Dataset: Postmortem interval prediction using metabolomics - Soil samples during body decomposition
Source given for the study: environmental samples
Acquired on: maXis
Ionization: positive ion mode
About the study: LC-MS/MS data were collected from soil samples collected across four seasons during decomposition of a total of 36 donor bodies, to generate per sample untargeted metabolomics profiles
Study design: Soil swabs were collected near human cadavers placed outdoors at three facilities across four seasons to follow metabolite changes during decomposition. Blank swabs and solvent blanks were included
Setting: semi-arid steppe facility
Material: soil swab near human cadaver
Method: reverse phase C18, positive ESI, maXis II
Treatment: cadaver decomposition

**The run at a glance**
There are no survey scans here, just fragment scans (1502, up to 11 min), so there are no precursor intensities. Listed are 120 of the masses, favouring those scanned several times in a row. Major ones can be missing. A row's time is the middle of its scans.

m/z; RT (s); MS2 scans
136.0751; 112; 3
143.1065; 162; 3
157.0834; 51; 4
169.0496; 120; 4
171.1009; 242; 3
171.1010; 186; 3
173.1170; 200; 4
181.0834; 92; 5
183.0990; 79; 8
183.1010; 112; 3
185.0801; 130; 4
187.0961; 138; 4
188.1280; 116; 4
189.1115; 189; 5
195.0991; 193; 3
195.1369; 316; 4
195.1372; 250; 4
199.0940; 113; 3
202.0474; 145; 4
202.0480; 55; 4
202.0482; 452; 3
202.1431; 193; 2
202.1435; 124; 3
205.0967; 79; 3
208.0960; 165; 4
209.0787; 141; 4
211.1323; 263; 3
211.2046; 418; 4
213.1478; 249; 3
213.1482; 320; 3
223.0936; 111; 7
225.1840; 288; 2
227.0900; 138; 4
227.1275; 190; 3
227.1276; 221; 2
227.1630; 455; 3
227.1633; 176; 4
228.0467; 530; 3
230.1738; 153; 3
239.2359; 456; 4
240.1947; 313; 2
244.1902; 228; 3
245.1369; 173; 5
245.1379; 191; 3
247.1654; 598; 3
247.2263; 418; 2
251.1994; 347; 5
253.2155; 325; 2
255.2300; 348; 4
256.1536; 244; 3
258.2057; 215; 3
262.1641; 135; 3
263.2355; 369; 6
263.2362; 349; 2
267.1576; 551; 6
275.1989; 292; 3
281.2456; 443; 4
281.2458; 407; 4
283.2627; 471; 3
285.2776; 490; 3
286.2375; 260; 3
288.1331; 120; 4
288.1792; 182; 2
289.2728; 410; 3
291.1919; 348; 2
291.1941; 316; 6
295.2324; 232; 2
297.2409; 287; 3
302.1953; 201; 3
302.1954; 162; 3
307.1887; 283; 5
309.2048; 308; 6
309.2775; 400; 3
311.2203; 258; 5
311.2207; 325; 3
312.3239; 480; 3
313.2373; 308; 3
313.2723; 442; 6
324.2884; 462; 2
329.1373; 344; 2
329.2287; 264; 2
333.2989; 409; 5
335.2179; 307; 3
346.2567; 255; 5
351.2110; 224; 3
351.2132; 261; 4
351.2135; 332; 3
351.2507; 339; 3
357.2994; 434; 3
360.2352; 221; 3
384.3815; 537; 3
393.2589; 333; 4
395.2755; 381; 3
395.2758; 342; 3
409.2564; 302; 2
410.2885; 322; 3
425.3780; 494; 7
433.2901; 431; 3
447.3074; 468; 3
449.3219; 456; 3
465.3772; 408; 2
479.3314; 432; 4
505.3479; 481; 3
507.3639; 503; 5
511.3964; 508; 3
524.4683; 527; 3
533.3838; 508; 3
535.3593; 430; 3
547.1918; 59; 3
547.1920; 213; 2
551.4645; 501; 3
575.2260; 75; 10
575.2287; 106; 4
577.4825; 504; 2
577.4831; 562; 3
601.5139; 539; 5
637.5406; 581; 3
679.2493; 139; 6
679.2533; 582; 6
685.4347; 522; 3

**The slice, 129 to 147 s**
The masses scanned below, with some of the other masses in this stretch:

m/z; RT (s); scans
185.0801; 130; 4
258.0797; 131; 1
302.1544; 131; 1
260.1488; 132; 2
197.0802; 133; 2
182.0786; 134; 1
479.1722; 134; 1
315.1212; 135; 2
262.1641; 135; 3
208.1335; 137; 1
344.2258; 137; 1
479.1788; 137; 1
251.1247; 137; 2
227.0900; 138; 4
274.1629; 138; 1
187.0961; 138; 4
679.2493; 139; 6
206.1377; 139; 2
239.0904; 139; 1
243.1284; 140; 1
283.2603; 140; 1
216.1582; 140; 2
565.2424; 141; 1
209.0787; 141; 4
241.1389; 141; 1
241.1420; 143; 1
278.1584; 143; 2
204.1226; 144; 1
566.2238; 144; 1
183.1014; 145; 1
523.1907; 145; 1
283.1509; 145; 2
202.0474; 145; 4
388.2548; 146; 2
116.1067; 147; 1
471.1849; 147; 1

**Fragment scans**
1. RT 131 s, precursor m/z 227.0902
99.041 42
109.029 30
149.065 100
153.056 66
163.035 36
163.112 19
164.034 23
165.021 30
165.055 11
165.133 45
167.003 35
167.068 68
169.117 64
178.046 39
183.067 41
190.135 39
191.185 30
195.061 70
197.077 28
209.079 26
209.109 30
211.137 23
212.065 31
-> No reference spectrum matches. Formula: undetermined. Mass differences fit H2O to 209.079, C2H4O2 to 167.068.

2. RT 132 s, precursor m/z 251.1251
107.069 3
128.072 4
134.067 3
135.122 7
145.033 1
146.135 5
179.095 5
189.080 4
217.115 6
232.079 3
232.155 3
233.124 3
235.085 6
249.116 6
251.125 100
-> Composition C12H20NaO4+; not identified further. Another ion of the same compound would help confirm this.

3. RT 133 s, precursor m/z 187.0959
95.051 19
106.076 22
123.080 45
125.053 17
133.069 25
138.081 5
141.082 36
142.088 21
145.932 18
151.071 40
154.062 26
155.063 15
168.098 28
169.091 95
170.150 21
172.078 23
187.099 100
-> Ion formula probably C9H15O4+.

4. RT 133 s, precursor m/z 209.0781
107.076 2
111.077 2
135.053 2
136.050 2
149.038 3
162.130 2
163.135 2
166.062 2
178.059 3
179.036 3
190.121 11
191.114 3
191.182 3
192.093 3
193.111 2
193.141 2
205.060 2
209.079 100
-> Ion formula probably C11H13O4+. A better scan would help confirm this.

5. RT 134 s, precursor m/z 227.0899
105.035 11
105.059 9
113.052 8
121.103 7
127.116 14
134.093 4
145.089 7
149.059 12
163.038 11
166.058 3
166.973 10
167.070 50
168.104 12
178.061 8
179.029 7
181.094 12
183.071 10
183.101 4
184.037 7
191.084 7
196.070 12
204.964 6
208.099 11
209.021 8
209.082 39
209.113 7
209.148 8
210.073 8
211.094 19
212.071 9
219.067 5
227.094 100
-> Fragments: 209.082 C11H13O4+, 167.070 C9H11O3+. Ion formula probably C11H15O5+.

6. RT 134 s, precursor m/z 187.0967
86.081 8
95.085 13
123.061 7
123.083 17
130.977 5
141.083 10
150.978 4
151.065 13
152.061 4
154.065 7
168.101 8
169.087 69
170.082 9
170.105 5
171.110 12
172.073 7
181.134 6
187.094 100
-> Composition C9H15O4+; not identified further. A better scan would help confirm this.

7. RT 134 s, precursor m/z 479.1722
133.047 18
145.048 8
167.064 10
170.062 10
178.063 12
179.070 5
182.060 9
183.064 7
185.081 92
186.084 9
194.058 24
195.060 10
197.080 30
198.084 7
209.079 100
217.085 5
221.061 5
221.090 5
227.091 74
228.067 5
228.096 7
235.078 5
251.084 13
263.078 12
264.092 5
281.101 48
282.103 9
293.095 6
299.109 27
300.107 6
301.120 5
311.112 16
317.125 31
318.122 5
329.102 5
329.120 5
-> Likely Kelampayoside A, COc1cc(OC2OC(COC3OCC(O)(CO)C3O)C(O)C(O)C2O)cc(OC)c1OC or a close isomer (C20H30O13, [M+H]+). Class: Organooxygen compounds.
Chance of each structure for C20H30O13 [M+H]+: Kelampayoside A, COc1cc(OC2OC(COC3OCC(O)(CO)C3O)C(O)C(O)C2O)cc(OC)c1OC (0.23); COc1cc(OC2OC(COC3OCC(O)C(O)C3O)C(O)C(O)C2O)cc(OC)c1OC (0.03); none of these (0.74)

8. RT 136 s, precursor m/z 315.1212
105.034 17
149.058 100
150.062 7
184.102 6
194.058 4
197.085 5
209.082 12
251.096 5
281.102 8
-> Tentatively Diethylene glycol dibenzoate, O=C(OCCOCCOC(=O)c1ccccc1)c1ccccc1 (C18H18O5, [M+H]+).
Chance of each structure for C18H18O5 [M+H]+: Diethylene glycol dibenzoate, O=C(OCCOCCOC(=O)c1ccccc1)c1ccccc1 (0.54); none of these (0.46)

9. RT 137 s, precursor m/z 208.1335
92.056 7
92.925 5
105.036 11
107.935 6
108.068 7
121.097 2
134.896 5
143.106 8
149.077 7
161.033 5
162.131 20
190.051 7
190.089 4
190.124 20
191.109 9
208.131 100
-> Ion formula probably C12H18NO2+.

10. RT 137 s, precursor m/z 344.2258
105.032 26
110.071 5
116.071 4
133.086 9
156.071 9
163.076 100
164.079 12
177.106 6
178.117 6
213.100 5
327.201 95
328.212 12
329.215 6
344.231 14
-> [M+NH4]+ of C14H30O8, probably heptaethylene glycol, OCCOCCOCCOCCOCCOCCOCCO. Class: Organooxygen compounds. A better scan would help confirm this.
Chance of each structure for C14H30O8 [M+NH4]+: heptaethylene glycol, OCCOCCOCCOCCOCCOCCOCCO (0.86); none of these (0.14)

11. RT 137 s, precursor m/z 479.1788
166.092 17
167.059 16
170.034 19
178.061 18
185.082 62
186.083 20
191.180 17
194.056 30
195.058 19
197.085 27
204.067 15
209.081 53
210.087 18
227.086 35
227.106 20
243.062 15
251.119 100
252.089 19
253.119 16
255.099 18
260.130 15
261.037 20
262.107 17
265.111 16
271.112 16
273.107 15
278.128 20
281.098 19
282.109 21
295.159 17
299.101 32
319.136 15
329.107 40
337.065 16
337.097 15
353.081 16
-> Composition C20H31O13+; not identified further. A better scan would help confirm this.

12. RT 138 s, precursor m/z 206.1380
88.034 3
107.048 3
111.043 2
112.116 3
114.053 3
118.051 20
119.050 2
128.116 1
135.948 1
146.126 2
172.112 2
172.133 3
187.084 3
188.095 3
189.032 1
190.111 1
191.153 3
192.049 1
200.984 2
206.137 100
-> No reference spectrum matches. Candidate ion formulas, none certain: C9H20NO4+, score 0.16.

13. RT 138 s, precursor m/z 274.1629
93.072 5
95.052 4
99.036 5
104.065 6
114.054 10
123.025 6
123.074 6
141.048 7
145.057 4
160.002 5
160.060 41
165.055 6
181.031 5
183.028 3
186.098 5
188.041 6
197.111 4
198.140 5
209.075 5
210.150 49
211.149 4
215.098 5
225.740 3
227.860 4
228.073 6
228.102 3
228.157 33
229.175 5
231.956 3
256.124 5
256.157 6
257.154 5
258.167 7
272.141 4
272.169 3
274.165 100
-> Ion formula probably C13H24NO5+.

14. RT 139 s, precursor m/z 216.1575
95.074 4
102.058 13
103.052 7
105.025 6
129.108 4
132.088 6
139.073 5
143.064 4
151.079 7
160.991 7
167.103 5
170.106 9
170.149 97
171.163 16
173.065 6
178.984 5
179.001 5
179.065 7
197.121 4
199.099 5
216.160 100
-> Composition C11H22NO3+; not identified further. A better scan would help confirm this.

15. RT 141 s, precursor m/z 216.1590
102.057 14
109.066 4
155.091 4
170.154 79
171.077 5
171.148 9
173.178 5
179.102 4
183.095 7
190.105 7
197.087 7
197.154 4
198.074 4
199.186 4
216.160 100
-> Composition C11H22NO3+; not identified further.

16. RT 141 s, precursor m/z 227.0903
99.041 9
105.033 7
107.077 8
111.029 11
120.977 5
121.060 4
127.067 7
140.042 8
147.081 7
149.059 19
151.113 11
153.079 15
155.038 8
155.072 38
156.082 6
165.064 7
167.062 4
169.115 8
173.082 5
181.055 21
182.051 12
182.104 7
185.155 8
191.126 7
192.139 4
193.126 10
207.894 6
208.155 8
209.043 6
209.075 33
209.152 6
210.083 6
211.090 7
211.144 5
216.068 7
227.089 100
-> Ion formula probably C11H15O5+. A better scan would help confirm this.

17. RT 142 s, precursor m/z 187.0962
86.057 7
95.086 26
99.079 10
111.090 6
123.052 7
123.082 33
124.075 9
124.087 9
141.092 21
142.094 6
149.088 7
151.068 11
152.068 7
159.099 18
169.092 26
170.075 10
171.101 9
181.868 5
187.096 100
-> Composition C9H15O4+; not identified further. A better scan would help confirm this.

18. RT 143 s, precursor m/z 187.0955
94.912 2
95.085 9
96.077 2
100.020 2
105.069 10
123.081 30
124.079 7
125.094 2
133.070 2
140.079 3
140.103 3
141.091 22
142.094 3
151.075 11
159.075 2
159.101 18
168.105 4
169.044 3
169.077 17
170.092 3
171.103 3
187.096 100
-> Ion C9H15O4+, likely [M+H]+ of C9H14O4; structure open.

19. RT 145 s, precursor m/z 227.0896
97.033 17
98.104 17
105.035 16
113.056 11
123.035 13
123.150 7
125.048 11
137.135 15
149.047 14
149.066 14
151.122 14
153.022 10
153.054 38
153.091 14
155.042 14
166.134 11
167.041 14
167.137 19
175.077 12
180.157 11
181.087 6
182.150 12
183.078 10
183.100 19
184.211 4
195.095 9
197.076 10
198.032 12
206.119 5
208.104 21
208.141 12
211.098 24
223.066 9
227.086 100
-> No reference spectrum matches. Formula: undetermined. Mass differences fit CO2 to 183.100, C2H2O3 to 153.091.

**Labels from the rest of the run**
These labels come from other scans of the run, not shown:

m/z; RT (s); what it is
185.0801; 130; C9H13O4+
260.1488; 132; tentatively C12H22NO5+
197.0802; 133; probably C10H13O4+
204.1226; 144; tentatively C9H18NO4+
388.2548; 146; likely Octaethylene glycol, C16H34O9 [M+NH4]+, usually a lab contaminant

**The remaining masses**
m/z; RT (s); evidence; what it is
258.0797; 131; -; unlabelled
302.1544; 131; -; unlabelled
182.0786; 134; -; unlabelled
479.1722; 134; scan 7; likely Kelampayoside A or an isomer, C20H30O13 [M+H]+
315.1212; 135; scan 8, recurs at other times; tentatively Diethylene glycol dibenzoate, C18H18O5 [M+H]+, usually a lab contaminant (perhaps background, or a peak's tail)
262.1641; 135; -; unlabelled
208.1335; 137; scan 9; tentatively C12H18NO2+
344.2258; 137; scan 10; likely heptaethylene glycol, C14H30O8 [M+NH4]+, usually a lab contaminant
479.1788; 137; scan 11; probably C20H31O13+
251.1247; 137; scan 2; probably C12H20NaO4+
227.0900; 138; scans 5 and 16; tentatively C11H15O5+
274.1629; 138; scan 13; tentatively C13H24NO5+
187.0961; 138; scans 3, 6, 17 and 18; probably C9H14O4 [M+H]+
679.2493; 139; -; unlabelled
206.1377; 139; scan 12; unlabelled
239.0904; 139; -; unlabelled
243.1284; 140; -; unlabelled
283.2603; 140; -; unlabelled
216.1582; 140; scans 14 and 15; probably C11H22NO3+
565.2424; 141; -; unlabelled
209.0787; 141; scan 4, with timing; tentatively C11H13O4+, though it may just be [M+Na]+ of the molecule that gives 187.0961 (C9H14O4)
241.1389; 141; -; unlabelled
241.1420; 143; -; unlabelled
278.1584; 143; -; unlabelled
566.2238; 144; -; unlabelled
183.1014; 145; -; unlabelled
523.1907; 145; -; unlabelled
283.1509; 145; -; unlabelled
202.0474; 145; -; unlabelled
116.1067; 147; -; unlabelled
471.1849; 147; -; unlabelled